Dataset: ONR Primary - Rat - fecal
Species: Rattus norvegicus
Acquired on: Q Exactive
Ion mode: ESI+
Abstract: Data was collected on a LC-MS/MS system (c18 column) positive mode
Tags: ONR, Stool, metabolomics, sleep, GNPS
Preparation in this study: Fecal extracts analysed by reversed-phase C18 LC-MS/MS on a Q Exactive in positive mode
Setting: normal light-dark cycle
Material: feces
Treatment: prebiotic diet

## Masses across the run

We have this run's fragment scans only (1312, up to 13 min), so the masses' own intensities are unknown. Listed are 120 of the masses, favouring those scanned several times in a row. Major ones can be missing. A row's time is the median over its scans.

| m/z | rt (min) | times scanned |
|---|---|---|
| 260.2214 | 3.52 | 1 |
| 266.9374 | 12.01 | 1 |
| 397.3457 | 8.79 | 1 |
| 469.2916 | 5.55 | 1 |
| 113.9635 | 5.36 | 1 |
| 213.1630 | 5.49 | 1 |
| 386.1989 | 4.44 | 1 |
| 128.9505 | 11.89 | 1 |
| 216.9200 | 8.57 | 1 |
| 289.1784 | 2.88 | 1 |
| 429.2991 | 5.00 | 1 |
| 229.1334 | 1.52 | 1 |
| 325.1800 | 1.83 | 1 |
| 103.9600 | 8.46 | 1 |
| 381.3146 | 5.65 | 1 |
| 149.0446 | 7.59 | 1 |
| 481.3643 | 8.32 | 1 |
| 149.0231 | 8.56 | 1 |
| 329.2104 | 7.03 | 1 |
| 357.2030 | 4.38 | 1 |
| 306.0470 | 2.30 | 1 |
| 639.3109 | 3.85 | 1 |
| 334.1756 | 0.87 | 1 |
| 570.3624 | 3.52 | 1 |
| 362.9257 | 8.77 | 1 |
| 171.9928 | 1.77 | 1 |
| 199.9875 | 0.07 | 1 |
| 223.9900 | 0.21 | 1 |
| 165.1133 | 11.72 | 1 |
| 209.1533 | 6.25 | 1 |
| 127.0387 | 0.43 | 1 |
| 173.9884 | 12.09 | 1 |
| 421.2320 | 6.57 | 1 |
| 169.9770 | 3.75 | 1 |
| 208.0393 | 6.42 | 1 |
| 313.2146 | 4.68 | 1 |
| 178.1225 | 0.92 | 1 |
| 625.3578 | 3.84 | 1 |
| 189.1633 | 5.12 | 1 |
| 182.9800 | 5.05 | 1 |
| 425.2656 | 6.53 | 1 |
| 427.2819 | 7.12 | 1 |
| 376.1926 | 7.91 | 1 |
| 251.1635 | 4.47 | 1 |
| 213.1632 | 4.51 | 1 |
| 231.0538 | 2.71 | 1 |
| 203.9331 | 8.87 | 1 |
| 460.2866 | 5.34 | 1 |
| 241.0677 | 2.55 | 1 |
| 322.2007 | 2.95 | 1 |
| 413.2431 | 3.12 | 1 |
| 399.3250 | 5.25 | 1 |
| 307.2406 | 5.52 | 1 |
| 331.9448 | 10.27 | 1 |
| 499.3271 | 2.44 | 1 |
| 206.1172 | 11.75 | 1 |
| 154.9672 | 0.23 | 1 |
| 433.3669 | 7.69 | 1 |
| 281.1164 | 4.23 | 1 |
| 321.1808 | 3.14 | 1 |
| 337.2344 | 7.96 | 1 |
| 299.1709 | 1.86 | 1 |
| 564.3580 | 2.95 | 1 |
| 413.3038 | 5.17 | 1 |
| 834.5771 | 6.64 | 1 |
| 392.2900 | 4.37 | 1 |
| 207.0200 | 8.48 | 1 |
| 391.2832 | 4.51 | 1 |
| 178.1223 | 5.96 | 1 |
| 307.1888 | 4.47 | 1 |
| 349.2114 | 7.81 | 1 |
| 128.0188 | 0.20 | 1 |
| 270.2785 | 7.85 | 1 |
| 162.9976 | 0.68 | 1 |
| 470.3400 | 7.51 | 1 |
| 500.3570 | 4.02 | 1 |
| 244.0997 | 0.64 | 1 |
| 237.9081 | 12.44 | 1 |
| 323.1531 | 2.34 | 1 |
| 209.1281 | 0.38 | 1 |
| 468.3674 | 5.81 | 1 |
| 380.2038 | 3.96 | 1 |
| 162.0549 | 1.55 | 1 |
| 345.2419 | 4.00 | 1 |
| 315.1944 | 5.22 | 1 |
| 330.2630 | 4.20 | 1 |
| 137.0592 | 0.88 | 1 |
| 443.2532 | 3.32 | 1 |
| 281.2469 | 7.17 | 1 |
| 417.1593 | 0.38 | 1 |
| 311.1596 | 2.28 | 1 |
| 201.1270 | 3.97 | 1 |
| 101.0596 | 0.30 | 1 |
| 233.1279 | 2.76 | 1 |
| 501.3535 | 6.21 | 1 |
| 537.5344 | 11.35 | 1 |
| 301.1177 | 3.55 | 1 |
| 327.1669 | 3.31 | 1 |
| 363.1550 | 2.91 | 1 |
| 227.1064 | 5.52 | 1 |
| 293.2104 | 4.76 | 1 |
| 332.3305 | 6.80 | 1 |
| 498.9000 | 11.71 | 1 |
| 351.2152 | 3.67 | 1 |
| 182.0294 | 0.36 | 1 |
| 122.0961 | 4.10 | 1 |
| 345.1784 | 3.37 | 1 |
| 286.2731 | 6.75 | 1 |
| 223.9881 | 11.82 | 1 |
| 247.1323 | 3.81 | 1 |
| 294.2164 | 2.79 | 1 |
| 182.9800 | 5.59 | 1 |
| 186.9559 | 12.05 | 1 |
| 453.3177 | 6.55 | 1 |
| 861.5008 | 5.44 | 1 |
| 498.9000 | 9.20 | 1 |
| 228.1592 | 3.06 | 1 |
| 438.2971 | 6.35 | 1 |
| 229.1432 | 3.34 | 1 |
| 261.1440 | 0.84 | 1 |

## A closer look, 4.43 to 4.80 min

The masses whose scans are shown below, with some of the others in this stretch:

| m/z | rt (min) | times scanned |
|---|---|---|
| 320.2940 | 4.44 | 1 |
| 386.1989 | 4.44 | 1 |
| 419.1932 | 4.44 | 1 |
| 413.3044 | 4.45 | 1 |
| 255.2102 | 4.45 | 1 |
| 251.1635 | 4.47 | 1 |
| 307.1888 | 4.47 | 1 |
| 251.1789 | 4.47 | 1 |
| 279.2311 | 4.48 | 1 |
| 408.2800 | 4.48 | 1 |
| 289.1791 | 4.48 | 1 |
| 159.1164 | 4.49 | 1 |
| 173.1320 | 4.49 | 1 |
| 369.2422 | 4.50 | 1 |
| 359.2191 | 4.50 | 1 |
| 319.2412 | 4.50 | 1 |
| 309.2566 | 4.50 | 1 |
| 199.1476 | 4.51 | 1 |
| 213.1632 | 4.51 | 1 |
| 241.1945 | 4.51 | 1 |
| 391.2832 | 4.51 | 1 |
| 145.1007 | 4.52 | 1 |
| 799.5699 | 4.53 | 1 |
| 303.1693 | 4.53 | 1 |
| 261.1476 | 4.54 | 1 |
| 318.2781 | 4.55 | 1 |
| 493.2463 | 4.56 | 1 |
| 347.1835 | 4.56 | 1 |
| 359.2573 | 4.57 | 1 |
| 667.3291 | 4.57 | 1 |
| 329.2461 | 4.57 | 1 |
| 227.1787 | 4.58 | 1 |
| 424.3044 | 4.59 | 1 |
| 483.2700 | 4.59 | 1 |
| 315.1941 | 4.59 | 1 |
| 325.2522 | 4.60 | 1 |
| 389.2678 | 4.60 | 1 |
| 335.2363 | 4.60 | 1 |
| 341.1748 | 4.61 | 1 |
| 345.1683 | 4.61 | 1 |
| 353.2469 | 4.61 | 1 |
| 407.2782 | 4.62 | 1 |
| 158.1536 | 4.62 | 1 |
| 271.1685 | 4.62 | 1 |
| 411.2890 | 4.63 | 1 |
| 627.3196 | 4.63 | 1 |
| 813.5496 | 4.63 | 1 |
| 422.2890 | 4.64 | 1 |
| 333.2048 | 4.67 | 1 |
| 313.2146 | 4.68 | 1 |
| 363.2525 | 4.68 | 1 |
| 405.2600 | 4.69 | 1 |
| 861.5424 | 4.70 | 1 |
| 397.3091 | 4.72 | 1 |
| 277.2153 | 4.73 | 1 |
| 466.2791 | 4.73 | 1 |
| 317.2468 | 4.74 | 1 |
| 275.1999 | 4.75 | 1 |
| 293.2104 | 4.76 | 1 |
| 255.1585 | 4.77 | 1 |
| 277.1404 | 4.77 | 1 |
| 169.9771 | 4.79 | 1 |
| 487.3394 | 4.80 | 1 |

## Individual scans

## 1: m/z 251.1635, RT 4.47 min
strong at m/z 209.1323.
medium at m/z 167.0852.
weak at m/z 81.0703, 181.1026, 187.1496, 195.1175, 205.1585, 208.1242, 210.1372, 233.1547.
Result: Likely formula C15H22O3 ([M+H]+, ion C15H23O3+).

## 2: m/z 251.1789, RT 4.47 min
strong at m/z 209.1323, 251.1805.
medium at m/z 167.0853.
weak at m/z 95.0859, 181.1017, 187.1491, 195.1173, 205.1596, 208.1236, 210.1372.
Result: The ion is C19H23+.
Annotated peaks:
- 95.0859 = C7H11+ (C12H12 lost)
- 167.0853 = C13H11+ (C6H12 lost)
- 181.1017 = C14H13+ (C5H10 lost)
- 195.1173 = C15H15+ (C4H8 lost)
- 208.1236 = C16H16+•
- 209.1323 = C16H17+ (C3H6 lost)
- 251.1805 = C19H23+ precursor

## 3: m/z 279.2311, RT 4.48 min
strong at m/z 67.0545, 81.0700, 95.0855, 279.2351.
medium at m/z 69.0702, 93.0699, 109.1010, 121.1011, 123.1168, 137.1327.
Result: C18H30O2, seen as [M+H]+: FA 18:3.
Annotated peaks:
- 67.0545 = C5H7+
- 69.0702 = C5H9+
- 81.0700 = C6H9+ (C12H22O2 lost)
- 93.0699 = C7H9+ (C11H22O2 lost)
- 95.0855 = C7H11+ (C11H20O2 lost)
- 109.1010 = C8H13+ (C10H18O2 lost)
- 121.1011 = C9H13+ (C9H18O2 lost)
- 123.1168 = C9H15+ (C9H16O2 lost)
- 137.1327 = C10H17+ (C8H14O2 lost)

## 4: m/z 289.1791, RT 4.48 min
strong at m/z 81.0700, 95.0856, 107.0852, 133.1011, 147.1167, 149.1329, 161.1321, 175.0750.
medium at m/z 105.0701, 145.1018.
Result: The ion is C18H25O3+.
Annotated peaks:
- 81.0700 = C6H9+
- 95.0856 = C7H11+ (C11H14O3 lost)
- 105.0701 = C8H9+ (C10H16O3 lost)
- 107.0852 = C8H11+ (C10H14O3 lost)
- 133.1011 = C10H13+ (C8H12O3 lost)
- 145.1018 = C11H13+ (C7H12O3 lost)
- 147.1167 = C11H15+ (C7H10O3 lost)
- 149.1329 = C11H17+ (C7H8O3 lost)
- 161.1321 = C12H17+ (C6H8O3 lost)
- 175.0750 = C11H11O2+ (C7H14O lost)

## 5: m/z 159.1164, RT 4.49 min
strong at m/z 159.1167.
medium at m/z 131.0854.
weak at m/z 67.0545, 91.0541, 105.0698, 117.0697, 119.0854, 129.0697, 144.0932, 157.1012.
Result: The ion is C12H15+.
Annotated peaks:
- 67.0545 = C5H7+ (C7H8 lost)
- 91.0541 = C7H7+ (C5H8 lost)
- 105.0698 = C8H9+ (C4H6 lost)
- 117.0697 = C9H9+ (C3H6 lost)
- 119.0854 = C9H11+ (C3H4 lost)
- 129.0697 = C10H9+ (C2H6 lost)
- 131.0854 = C10H11+ (C2H4 lost)
- 144.0932 = C11H12+•
- 159.1167 = C12H15+ precursor

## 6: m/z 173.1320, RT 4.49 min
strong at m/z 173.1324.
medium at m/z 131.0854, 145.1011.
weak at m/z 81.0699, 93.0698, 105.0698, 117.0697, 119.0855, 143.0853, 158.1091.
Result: The ion is C13H17+.
Annotated peaks:
- 81.0699 = C6H9+ (C7H8 lost)
- 93.0698 = C7H9+ (C6H8 lost)
- 105.0698 = C8H9+ (C5H8 lost)
- 117.0697 = C9H9+ (C4H8 lost)
- 119.0855 = C9H11+ (C4H6 lost)
- 131.0854 = C10H11+ (C3H6 lost)
- 143.0853 = C11H11+ (C2H6 lost)
- 145.1011 = C11H13+ (C2H4 lost)
- 158.1091 = C12H14+•
- 173.1324 = C13H17+ precursor

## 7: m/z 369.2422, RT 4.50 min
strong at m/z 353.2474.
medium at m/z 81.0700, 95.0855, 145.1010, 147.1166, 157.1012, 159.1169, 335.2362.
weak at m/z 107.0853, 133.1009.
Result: Level 3: related to the [M+H-H2O]+ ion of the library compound, CC(C=CC(=O)O)C1CCC2C3C(=O)CC4CC(O)CCC4(C)C3CCC12C, with -H2 (-2.0157 Da). Ion formula C24H33O3+. The link is tentative.
Annotated peaks:
- 107.0853 = C8H11+
- 133.1009 = C10H13+
- 145.1010 = C11H13+
- 147.1166 = C11H15+
- 157.1012 = C12H13+
- 159.1169 = C12H15+

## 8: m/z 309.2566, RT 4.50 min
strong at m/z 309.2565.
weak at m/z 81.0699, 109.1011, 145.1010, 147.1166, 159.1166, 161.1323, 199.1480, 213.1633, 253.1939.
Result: The ion is C23H33+. This ion alone may not settle the call.
Annotated peaks:
- 81.0699 = C6H9+
- 109.1011 = C8H13+
- 145.1010 = C11H13+ (C12H20 lost)
- 147.1166 = C11H15+ (C12H18 lost)
- 159.1166 = C12H15+ (C11H18 lost)
- 161.1323 = C12H17+ (C11H16 lost)
- 199.1480 = C15H19+ (C8H14 lost)
- 213.1633 = C16H21+ (C7H12 lost)
- 253.1939 = C19H25+ (C4H8 lost)
- 309.2565 = C23H33+ precursor

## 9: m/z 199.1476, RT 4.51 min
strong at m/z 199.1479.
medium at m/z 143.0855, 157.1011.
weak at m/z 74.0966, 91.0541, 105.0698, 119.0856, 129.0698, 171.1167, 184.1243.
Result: The ion is C15H19+.
Annotated peaks:
- 91.0541 = C7H7+ (C8H12 lost)
- 105.0698 = C8H9+ (C7H10 lost)
- 119.0856 = C9H11+ (C6H8 lost)
- 129.0698 = C10H9+ (C5H10 lost)
- 143.0855 = C11H11+ (C4H8 lost)
- 157.1011 = C12H13+ (C3H6 lost)
- 171.1167 = C13H15+ (C2H4 lost)
- 184.1243 = C14H16+•
- 199.1479 = C15H19+ precursor

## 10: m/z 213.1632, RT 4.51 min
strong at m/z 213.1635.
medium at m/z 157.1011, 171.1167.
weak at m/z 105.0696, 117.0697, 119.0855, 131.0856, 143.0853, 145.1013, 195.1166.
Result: The ion is C16H21+. May be an in-source fragment.
Annotated peaks:
- 105.0696 = C8H9+ (C8H12 lost)
- 117.0697 = C9H9+ (C7H12 lost)
- 119.0855 = C9H11+ (C7H10 lost)
- 131.0856 = C10H11+ (C6H10 lost)
- 143.0853 = C11H11+ (C5H10 lost)
- 145.1013 = C11H13+ (C5H8 lost)
- 157.1011 = C12H13+ (C4H8 lost)
- 171.1167 = C13H15+ (C3H6 lost)
- 213.1635 = C16H21+ precursor

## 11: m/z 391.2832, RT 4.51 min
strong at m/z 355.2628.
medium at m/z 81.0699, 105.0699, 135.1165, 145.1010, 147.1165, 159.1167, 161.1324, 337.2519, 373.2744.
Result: Likely formula C24H38O4 ([M+H]+, ion C24H39O4+). Class: Steroids and steroid derivatives.
Annotated peaks:
- 81.0699 = C6H9+
- 105.0699 = C8H9+
- 135.1165 = C10H15+
- 145.1010 = C11H13+
- 147.1165 = C11H15+
- 159.1167 = C12H15+
- 161.1324 = C12H17+
- 337.2519 = C24H33O+ (3 H2O lost)
- 355.2628 = C24H35O2+ (2 H2O lost)
- 373.2744 = C24H37O3+ (H2O lost)
Structure candidates, most likely first:
- CC(CCC(=O)O)C1CCC2C3CC(=O)C4CC(O)CCC4(C)C3CCC12C as [M+H]+ (0.16)
- 3beta,7beta-Dihydroxychol-5-en-24-oic Acid, CC(CCC(=O)O)C1CCC2C3C(O)C=C4CC(O)CCC4(C)C3CCC12C as [M+H]+ (0.06)
- Muricholic acid, CC(CCC(=O)O)C1CCC2C3C(O)C(O)C4CC(O)CCC4(C)C3CCC12C as [M+H-H2O]+ (0.04)
- 12alpha-hydroxy-3-oxo-5beta-cholan-24-oate, CC(CCC(=O)O)C1CCC2C3CCC4CC(=O)CCC4(C)C3CC(O)C12C as [M+H]+ (0.04)
- other (0.70)

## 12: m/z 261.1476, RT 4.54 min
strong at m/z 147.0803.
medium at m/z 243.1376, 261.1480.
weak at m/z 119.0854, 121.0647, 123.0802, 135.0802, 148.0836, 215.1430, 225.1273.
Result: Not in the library, but it fragments like 5-Methylmellein (Cc1ccc(O)c2c1CC(C)OC2=O) offset by +68.0626 = +C5H8. Likely C16H20O3, observed as [M+H]+. The scaffold is a hypothesis.
Annotated peaks:
- 119.0854 = C9H11+ (C7H10O3 lost)
- 123.0802 = C8H11O+ (C8H10O2 lost)
- 147.0803 = C10H11O+ (C6H10O2 lost)
- 215.1430 = C15H19O+ (CH2O2 lost)
- 243.1376 = C16H19O2+ (H2O lost)
- 261.1480 = C16H21O3+ precursor

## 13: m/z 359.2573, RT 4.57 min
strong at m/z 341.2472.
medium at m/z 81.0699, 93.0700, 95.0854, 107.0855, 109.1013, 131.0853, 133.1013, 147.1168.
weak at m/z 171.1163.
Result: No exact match. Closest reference: Deoxycholic acid, CC(CCC(=O)O)C1CCC2C3CCC4CC(O)CCC4(C)C3CC(O)C12C ([M+H-H2O]+ 375.2894), shifted by -16.0313 (-CH4). Ion formula C23H35O3+. The formula is firmer than the structure.
Annotated peaks:
- 81.0699 = C6H9+
- 93.0700 = C7H9+
- 95.0854 = C7H11+
- 107.0855 = C8H11+
- 109.1013 = C8H13+
- 131.0853 = C10H11+
- 133.1013 = C10H13+
- 147.1168 = C11H15+
- 171.1163 = C13H15+ (C10H20O3 lost)
- 341.2472 = C23H33O2+ (H2O lost)

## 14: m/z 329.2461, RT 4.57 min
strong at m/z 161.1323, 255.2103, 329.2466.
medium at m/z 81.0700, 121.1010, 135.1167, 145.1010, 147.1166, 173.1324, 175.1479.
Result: The ion is C22H33O2+. Class: Steroids and steroid derivatives.
Annotated peaks:
- 81.0700 = C6H9+
- 121.1010 = C9H13+
- 135.1167 = C10H15+ (C12H18O2 lost)
- 145.1010 = C11H13+ (C11H20O2 lost)
- 147.1166 = C11H15+ (C11H18O2 lost)
- 161.1323 = C12H17+ (C10H16O2 lost)
- 173.1324 = C13H17+ (C9H16O2 lost)
- 175.1479 = C13H19+ (C9H14O2 lost)
- 255.2103 = C19H27+ (C3H6O2 lost)
- 329.2466 = C22H33O2+ precursor

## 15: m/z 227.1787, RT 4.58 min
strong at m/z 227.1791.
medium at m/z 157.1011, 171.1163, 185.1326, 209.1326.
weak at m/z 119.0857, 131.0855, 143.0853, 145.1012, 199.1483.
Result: The ion is C17H23+.
Annotated peaks:
- 119.0857 = C9H11+ (C8H12 lost)
- 131.0855 = C10H11+ (C7H12 lost)
- 143.0853 = C11H11+ (C6H12 lost)
- 145.1012 = C11H13+ (C6H10 lost)
- 157.1011 = C12H13+ (C5H10 lost)
- 171.1163 = C13H15+ (C4H8 lost)
- 185.1326 = C14H17+ (C3H6 lost)
- 199.1483 = C15H19+ (C2H4 lost)
- 227.1791 = C17H23+ precursor

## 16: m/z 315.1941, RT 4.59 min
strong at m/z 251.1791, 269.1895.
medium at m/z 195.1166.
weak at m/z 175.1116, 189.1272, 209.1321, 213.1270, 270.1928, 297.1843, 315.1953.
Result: The ion is C20H27O3+.
Annotated peaks:
- 175.1116 = C12H15O+ (C8H12O2 lost)
- 189.1272 = C13H17O+ (C7H10O2 lost)
- 195.1166 = C15H15+ (C5H12O3 lost)
- 209.1321 = C16H17+ (C4H10O3 lost)
- 213.1270 = C15H17O+ (C5H10O2 lost)
- 251.1791 = C19H23+ (CH2O2 + H2O lost)
- 269.1895 = C19H25O+ (CH2O2 lost)
- 297.1843 = C20H25O2+ (H2O lost)
- 315.1953 = C20H27O3+ precursor

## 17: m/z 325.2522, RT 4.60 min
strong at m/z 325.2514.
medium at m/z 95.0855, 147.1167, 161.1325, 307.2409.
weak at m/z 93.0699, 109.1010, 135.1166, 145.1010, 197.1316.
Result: The ion is C23H33O+.
Annotated peaks:
- 93.0699 = C7H9+
- 95.0855 = C7H11+
- 109.1010 = C8H13+
- 135.1166 = C10H15+ (C13H18O lost)
- 145.1010 = C11H13+ (C12H20O lost)
- 147.1167 = C11H15+ (C12H18O lost)
- 161.1325 = C12H17+ (C11H16O lost)
- 197.1316 = C15H17+ (C8H16O lost)
- 307.2409 = C23H31+ (H2O lost)
- 325.2514 = C23H33O+ precursor

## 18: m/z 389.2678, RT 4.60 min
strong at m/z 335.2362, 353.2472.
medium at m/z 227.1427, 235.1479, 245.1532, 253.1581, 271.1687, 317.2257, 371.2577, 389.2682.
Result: The ion is C24H37O4+.
Annotated peaks:
- 227.1427 = C16H19O+ (C8H18O3 lost)
- 245.1532 = C16H21O2+ (C8H16O2 lost)
- 271.1687 = C18H23O2+ (C6H14O2 lost)
- 317.2257 = C24H29+
- 335.2362 = C24H31O+ (3 H2O lost)
- 353.2472 = C24H33O2+ (2 H2O lost)
- 371.2577 = C24H35O3+ (H2O lost)
- 389.2682 = C24H37O4+ precursor

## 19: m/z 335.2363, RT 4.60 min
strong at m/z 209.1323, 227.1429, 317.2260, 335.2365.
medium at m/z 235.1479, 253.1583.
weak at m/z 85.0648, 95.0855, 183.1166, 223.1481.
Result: Best ion formula, uncertain: C24H31O+.
Annotated peaks:
- 85.0648 = C5H9O+
- 95.0855 = C7H11+
- 183.1166 = C14H15+ (C10H16O lost)
- 209.1323 = C16H17+ (C8H14O lost)
- 223.1481 = C17H19+ (C7H12O lost)
- 227.1429 = C16H19O+ (C8H12 lost)
- 235.1479 = C18H19+ (C6H12O lost)
- 253.1583 = C18H21O+ (C6H10 lost)
- 317.2260 = C24H29+ (H2O lost)
- 335.2365 = C24H31O+ precursor

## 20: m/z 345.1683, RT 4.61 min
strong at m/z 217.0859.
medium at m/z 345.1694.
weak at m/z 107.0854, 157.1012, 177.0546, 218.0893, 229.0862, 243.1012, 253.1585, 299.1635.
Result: Likely formula C20H24O5 ([M+H]+, ion C20H25O5+). Class: Prenol lipids.
Annotated peaks:
- 107.0854 = C8H11+
- 157.1012 = C12H13+ (C8H12O5 lost)
- 177.0546 = C10H9O3+ (C10H16O2 lost)
- 217.0859 = C13H13O3+ (C7H12O2 lost)
- 229.0862 = C14H13O3+ (C6H12O2 lost)
- 243.1012 = C15H15O3+ (C5H10O2 lost)
- 253.1585 = C18H21O+ (C2H4O4 lost)
- 299.1635 = C19H23O3+ (CH2O2 lost)
- 345.1694 = C20H25O5+ precursor
Structure candidates for C20H24O5 [M+H]+, most likely first:
- CC(C(=O)O)c1ccc2c(c1)C(=O)CC1C(C)(C(=O)O)CCCC21C (in silico) (0.19)
- CC1(C(=O)O)CCCC2(C)C3=C(CCC12)C(=O)C1=C(CC3)C(=O)OC1 (0.05)
- other (0.76)

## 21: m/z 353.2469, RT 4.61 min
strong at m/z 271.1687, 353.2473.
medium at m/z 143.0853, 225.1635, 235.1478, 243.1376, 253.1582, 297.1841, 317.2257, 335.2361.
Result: The ion is C24H33O2+.
Annotated peaks:
- 143.0853 = C11H11+
- 225.1635 = C17H21+ (C7H12O2 lost)
- 235.1478 = C18H19+ (C6H14O2 lost)
- 243.1376 = C16H19O2+ (C8H14 lost)
- 253.1582 = C18H21O+ (C6H12O lost)
- 271.1687 = C18H23O2+ (C6H10 lost)
- 297.1841 = C20H25O2+ (C4H8 lost)
- 317.2257 = C24H29+ (2 H2O lost)
- 335.2361 = C24H31O+ (H2O lost)
- 353.2473 = C24H33O2+ precursor

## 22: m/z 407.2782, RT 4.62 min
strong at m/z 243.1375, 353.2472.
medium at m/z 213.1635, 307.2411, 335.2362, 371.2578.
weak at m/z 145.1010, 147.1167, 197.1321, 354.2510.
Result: C24H38O5, seen as [M+H]+. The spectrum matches 3-alpha-7-beta-12-keto, CC(CCC(=O)O)C1CCC2C3C(O)CC4CC(O)CCC4(C)C3CC(=O)C12C (MSI level 2). A positional isomer or stereoisomer could give the same spectrum.
Annotated peaks:
- 145.1010 = C11H13+
- 147.1167 = C11H15+
- 197.1321 = C15H17+
- 213.1635 = C16H21+ (C8H18O5 lost)
- 307.2411 = C23H31+
- 335.2362 = C24H31O+
- 353.2472 = C24H33O2+ (3 H2O lost)
- 371.2578 = C24H35O3+ (2 H2O lost)

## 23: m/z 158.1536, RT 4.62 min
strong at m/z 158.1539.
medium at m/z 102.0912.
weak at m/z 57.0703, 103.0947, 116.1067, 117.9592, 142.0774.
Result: Likely formula C9H19NO ([M+H]+, ion C9H20NO+).
Annotated peaks:
- 57.0703 = C4H9+ (C5H11NO lost)
- 102.0912 = C5H12NO+ (C4H8 lost)
- 158.1539 = C9H20NO+ precursor

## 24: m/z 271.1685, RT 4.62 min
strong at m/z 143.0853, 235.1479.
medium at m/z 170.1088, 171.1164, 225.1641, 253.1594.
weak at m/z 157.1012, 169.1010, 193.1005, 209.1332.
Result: The ion is C18H23O2+.
Annotated peaks:
- 143.0853 = C11H11+ (C7H12O2 lost)
- 157.1012 = C12H13+ (C6H10O2 lost)
- 169.1010 = C13H13+ (C5H10O2 lost)
- 170.1088 = C13H14+•
- 171.1164 = C13H15+ (C5H8O2 lost)
- 193.1005 = C15H13+
- 209.1332 = C16H17+ (C2H6O2 lost)
- 225.1641 = C17H21+ (CH2O2 lost)
- 235.1479 = C18H19+ (2 H2O lost)
- 253.1594 = C18H21O+ (H2O lost)

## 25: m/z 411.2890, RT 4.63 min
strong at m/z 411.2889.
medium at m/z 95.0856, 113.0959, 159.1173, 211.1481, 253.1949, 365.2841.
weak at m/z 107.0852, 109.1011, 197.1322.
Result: The ion is C27H39O3+.
Annotated peaks:
- 95.0856 = C7H11+
- 107.0852 = C8H11+
- 109.1011 = C8H13+
- 113.0959 = C7H13O+
- 159.1173 = C12H15+
- 197.1322 = C15H17+
- 211.1481 = C16H19+
- 253.1949 = C19H25+ (C8H14O3 lost)
- 365.2841 = C26H37O+ (CH2O2 lost)
- 411.2889 = C27H39O3+ precursor

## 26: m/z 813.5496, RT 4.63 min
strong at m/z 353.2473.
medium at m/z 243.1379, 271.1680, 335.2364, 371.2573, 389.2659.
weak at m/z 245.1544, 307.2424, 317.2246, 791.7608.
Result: Comes out with scan 22, and together they fit one molecule, C24H38O5, as [M+H]+ there and [2M+H]+ here. So this ion is probably C48H77O10+.
Annotated peaks:
- 243.1379 = C16H19O2+
- 245.1544 = C16H21O2+
- 307.2424 = C23H31+
- 335.2364 = C24H31O+
- 353.2473 = C24H33O2+
- 371.2573 = C24H35O3+

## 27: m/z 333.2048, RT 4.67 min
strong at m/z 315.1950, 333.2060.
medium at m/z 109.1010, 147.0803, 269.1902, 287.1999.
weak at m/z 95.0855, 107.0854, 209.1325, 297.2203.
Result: Likely formula C20H28O4 ([M+H]+, ion C20H29O4+).
Annotated peaks:
- 95.0855 = C7H11+
- 107.0854 = C8H11+
- 109.1010 = C8H13+
- 147.0803 = C10H11O+ (C10H18O3 lost)
- 269.1902 = C19H25O+ (CH2O2 + H2O lost)
- 287.1999 = C19H27O2+ (CH2O2 lost)
- 315.1950 = C20H27O3+ (H2O lost)
- 333.2060 = C20H29O4+ precursor
Structure candidates for C20H28O4 [M+H]+, most likely first:
- C=C1C(=O)C23CCC4C(C)(C(=O)O)CCCC4(C)C2CCC1(O)C3 (0.08)
- CC(C)(O)c1ccc2c(c1)C(O)CC1C(C)(C(=O)O)CCCC21C (0.08)
- 9-Hydroxy-15-oxokaur-16-en-19-oic acid, C=C1C(=O)C23CCC4C(C)(C(=O)O)CCCC4(C)C2(O)CCC1C3 (0.07)
- C=C1C(=O)C23CCC4C(C)(C(=O)O)CCCC4(C)C2C(O)CC1C3 (0.04)
- CC1(C(=O)O)CCCC2(C)C3CCC4(O)CC3(C=C4C=O)CCC12 (0.03)
- other (0.70)

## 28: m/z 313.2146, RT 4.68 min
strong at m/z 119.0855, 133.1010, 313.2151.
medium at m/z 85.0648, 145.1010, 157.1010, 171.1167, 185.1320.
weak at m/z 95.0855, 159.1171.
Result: Best ion formula, uncertain: C21H29O2+.
Annotated peaks:
- 85.0648 = C5H9O+
- 95.0855 = C7H11+
- 119.0855 = C9H11+ (C12H18O2 lost)
- 133.1010 = C10H13+ (C11H16O2 lost)
- 145.1010 = C11H13+ (C10H16O2 lost)
- 157.1010 = C12H13+ (C9H16O2 lost)
- 159.1171 = C12H15+ (C9H14O2 lost)
- 171.1167 = C13H15+ (C8H14O2 lost)
- 185.1320 = C14H17+ (C7H12O2 lost)
- 313.2151 = C21H29O2+ precursor

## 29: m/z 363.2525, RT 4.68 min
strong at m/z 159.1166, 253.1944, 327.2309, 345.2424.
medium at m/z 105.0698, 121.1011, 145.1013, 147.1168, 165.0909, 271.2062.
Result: Likely formula C22H34O4 ([M+H]+, ion C22H35O4+).
Annotated peaks:
- 105.0698 = C8H9+
- 121.1011 = C9H13+
- 145.1013 = C11H13+
- 147.1168 = C11H15+
- 159.1166 = C12H15+
- 165.0909 = C10H13O2+ (C12H22O2 lost)
- 253.1944 = C19H25+
- 271.2062 = C19H27O+ (C3H8O3 lost)
- 327.2309 = C22H31O2+ (2 H2O lost)
- 345.2424 = C22H33O3+ (H2O lost)
Structure candidates, most likely first:
- Dinorhyocholic acid, CC(C(=O)O)C1CCC2C3C(O)C(O)C4CC(O)CCC4(C)C3CCC12C as [M+H-H2O]+ (0.12)
- CC1C(=O)OC2CC3C4CCC5CC(O)C(O)CC5(C)C4CCC3(C)C21 as [M+H]+ (0.09)
- CC(C(=O)O)C1CCC2C3CCC4CC(O)CCC4(C)C3C(=O)CC12C as [M+H]+ (0.08)
- Dinoravicholic acid, CC(C(=O)O)C1C(O)CC2C3C(O)CC4CC(O)CCC4(C)C3CCC21C as [M+H-H2O]+ (0.07)
- other (0.64)

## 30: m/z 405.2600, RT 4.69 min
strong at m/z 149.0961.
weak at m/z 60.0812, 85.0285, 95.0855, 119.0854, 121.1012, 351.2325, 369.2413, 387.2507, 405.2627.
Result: Best ion formula, uncertain: C22H38NaO5+. The call may need more than this one scan.
Annotated peaks:
- 85.0285 = C4H5O2+
- 95.0855 = C7H11+
- 121.1012 = C9H13+
- 149.0961 = C10H13O+
- 405.2627 = C22H38NaO5+ precursor

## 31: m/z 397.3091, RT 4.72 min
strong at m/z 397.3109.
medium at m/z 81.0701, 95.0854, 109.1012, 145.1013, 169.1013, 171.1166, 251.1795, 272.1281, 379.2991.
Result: The ion is C27H41O2+. Class: Steroids and steroid derivatives.
Annotated peaks:
- 81.0701 = C6H9+
- 95.0854 = C7H11+
- 109.1012 = C8H13+
- 145.1013 = C11H13+
- 169.1013 = C13H13+
- 171.1166 = C13H15+
- 251.1795 = C19H23+ (C8H18O2 lost)
- 379.2991 = C27H39O+ (H2O lost)
- 397.3109 = C27H41O2+ precursor

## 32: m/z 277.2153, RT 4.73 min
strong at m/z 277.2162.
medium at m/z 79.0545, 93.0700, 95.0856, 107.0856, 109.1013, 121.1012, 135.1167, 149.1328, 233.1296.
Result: The ion is C18H29O2+.
Annotated peaks:
- 79.0545 = C6H7+ (C12H22O2 lost)
- 93.0700 = C7H9+ (C11H20O2 lost)
- 95.0856 = C7H11+ (C11H18O2 lost)
- 107.0856 = C8H11+ (C10H18O2 lost)
- 109.1013 = C8H13+ (C10H16O2 lost)
- 121.1012 = C9H13+ (C9H16O2 lost)
- 135.1167 = C10H15+ (C8H14O2 lost)
- 149.1328 = C11H17+ (C7H12O2 lost)
- 277.2162 = C18H29O2+ precursor

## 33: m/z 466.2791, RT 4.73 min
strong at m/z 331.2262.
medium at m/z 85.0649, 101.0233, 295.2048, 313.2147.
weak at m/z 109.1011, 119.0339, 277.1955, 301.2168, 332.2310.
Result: Likely formula C25H36O7 ([M+NH4]+, ion C25H40NO7+).
Annotated peaks:
- 85.0649 = C5H9O+
- 101.0233 = C4H5O3+
- 109.1011 = C8H13+
- 119.0339 = C4H7O4+
- 301.2168 = C20H29O2+ (C5H11NO5 lost)
- 331.2262 = C21H31O3+ (C4H9NO4 lost)

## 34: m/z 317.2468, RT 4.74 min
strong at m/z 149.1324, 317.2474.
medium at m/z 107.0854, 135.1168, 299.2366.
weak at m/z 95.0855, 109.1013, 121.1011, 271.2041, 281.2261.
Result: The ion is C21H33O2+.
Annotated peaks:
- 95.0855 = C7H11+
- 107.0854 = C8H11+
- 109.1013 = C8H13+
- 121.1011 = C9H13+ (C12H20O2 lost)
- 135.1168 = C10H15+ (C11H18O2 lost)
- 149.1324 = C11H17+ (C10H16O2 lost)
- 281.2261 = C21H29+ (2 H2O lost)
- 299.2366 = C21H31O+ (H2O lost)
- 317.2474 = C21H33O2+ precursor
Structure candidates for C21H32O2 [M+H]+, most likely first:
- CC(=O)C1=CCC2C3CCC4CC(O)CCC4(C)C3CCC12C (0.23)
- CC(=O)C1CC(=O)C2C3CCC4CCCCC4(C)C3CCC12C (0.03)
- other (0.74)

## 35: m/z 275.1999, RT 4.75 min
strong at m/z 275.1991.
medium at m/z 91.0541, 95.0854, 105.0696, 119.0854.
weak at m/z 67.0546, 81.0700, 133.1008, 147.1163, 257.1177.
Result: The ion is C18H27O2+.
Annotated peaks:
- 67.0546 = C5H7+
- 81.0700 = C6H9+ (C12H18O2 lost)
- 91.0541 = C7H7+ (C11H20O2 lost)
- 95.0854 = C7H11+ (C11H16O2 lost)
- 105.0696 = C8H9+ (C10H18O2 lost)
- 119.0854 = C9H11+ (C9H16O2 lost)
- 133.1008 = C10H13+ (C8H14O2 lost)
- 147.1163 = C11H15+ (C7H12O2 lost)
- 275.1991 = C18H27O2+ precursor

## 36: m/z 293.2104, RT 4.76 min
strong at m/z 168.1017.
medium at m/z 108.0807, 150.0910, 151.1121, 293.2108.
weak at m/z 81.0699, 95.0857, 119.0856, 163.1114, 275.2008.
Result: The ion is C18H29O3+. Much of the strong signal is not assigned to this ion.

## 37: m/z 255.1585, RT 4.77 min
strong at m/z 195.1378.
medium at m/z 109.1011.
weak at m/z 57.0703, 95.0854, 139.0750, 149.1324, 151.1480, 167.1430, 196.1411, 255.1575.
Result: The ion is C14H23O4+.
Annotated peaks:
- 57.0703 = C4H9+ (C10H14O4 lost)
- 95.0854 = C7H11+ (C7H12O4 lost)
- 109.1011 = C8H13+ (C6H10O4 lost)
- 139.0750 = C8H11O2+ (C6H12O2 lost)
- 149.1324 = C11H17+ (C3H6O4 lost)
- 151.1480 = C11H19+ (C3H4O4 lost)
- 167.1430 = C11H19O+ (C3H4O3 lost)
- 195.1378 = C12H19O2+ (C2H4O2 lost)
- 255.1575 = C14H23O4+ precursor

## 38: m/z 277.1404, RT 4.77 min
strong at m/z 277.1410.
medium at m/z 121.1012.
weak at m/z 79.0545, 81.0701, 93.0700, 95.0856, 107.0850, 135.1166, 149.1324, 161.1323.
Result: Likely formula C14H22O4 ([M+Na]+, ion C14H22NaO4+).
Annotated peaks:
- 79.0545 = C6H7+ (C8H15NaO4 lost)
- 81.0701 = C6H9+ (C8H13NaO4 lost)
- 93.0700 = C7H9+ (C7H13NaO4 lost)
- 95.0856 = C7H11+ (C7H11NaO4 lost)
- 107.0850 = C8H11+ (C6H11NaO4 lost)
- 121.1012 = C9H13+ (C5H9NaO4 lost)
- 135.1166 = C10H15+ (C4H7NaO4 lost)
- 149.1324 = C11H17+ (C3H5NaO4 lost)
- 161.1323 = C12H17+ (C2H5NaO4 lost)
- 277.1410 = C14H22NaO4+ precursor

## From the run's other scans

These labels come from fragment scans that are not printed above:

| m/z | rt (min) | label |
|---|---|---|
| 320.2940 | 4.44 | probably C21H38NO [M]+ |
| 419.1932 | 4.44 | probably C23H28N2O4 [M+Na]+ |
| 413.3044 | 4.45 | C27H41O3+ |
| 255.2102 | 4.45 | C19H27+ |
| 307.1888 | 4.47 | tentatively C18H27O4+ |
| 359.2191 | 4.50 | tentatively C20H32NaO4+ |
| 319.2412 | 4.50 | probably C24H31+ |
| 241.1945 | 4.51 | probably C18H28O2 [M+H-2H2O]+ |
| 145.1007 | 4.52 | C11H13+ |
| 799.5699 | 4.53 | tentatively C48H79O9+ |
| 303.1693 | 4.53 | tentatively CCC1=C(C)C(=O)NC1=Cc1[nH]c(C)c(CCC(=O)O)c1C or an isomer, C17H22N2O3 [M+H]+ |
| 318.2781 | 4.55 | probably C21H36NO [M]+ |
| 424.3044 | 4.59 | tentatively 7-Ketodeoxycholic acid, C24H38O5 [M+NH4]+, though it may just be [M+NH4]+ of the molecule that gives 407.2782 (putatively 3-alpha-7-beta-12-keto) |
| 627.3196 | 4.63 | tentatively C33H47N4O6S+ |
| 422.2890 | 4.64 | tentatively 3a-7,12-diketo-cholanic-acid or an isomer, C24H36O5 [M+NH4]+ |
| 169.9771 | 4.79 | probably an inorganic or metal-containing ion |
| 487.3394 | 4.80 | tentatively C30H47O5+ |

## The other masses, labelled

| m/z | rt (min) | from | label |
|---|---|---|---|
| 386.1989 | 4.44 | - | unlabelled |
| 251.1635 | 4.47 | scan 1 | probably C15H22O3 [M+H]+ |
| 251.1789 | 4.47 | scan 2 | C19H23+ |
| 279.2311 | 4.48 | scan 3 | putatively FA 18:3, C18H30O2 [M+H]+ |
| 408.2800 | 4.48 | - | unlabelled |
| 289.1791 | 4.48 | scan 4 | C18H25O3+ |
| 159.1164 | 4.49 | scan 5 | C12H15+ |
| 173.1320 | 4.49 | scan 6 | C13H17+ |
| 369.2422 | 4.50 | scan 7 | C24H33O3+ |
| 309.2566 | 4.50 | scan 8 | probably C23H33+ |
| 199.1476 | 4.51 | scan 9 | C15H19+ |
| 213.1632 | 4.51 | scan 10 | C16H21+ |
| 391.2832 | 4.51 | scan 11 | probably C24H38O4 [M+H]+ |
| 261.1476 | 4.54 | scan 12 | probably C16H20O3 [M+H]+ |
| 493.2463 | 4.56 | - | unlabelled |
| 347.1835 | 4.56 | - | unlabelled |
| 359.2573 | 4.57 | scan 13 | C23H35O3+ |
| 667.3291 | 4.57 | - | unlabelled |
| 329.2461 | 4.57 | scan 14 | C22H33O2+ |
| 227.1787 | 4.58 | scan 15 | C17H23+ |
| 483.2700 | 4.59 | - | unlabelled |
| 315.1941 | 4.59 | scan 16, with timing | probably [M+H-H2O]+ of the molecule that gives 333.2048 (C20H28O4) |
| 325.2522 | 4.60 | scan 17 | C23H33O+ |
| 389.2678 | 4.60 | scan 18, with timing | probably [M+H-H2O]+ of the molecule that gives 407.2782 (putatively 3-alpha-7-beta-12-keto) |
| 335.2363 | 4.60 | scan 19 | tentatively C24H31O+ |
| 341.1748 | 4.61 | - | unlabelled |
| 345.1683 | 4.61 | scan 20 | probably C20H24O5 [M+H]+ |
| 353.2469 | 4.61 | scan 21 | C24H33O2+ |
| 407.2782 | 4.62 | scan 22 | putatively 3-alpha-7-beta-12-keto, C24H38O5 [M+H]+ |
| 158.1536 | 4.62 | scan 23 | probably C9H19NO [M+H]+ |
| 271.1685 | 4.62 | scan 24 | C18H23O2+ |
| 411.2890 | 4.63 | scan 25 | C27H39O3+ |
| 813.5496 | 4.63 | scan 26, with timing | probably [2M+H]+ of the molecule that gives 407.2782 (putatively 3-alpha-7-beta-12-keto) |
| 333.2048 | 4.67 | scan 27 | probably C20H28O4 [M+H]+ |
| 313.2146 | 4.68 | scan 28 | tentatively C21H29O2+ |
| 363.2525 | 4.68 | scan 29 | probably C22H34O4 [M+H]+ |
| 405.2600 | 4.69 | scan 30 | tentatively C22H38NaO5+ |
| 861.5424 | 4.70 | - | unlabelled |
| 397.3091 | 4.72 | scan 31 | C27H41O2+ |
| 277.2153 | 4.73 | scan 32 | C18H29O2+ |
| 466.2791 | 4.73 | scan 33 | probably C25H36O7 [M+NH4]+ |
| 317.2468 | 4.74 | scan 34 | C21H33O2+ |
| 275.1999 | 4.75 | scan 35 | C18H27O2+ |
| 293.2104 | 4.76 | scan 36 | probably C18H29O3+ (the spectrum may be mixed) |
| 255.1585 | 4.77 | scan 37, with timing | probably [M+H]+ of the molecule that gives 277.1404 (C14H22O4) |
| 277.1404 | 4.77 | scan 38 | probably C14H22O4 [M+Na]+ |

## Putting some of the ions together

- At 4.62 min, 3 masses probably come from one molecule, putatively 3-alpha-7-beta-12-keto (C24H38O5): 407.2782 [M+H]+, 389.2678 [M+H-H2O]+ and 813.5496 [2M+H]+.
- At 4.67 min, 2 masses probably come from one molecule, C20H28O4: 333.2048 [M+H]+ and 315.1941 [M+H-H2O]+.
- At 4.77 min, 2 masses probably come from one molecule, C14H22O4: 277.1404 [M+Na]+ and 255.1585 [M+H]+.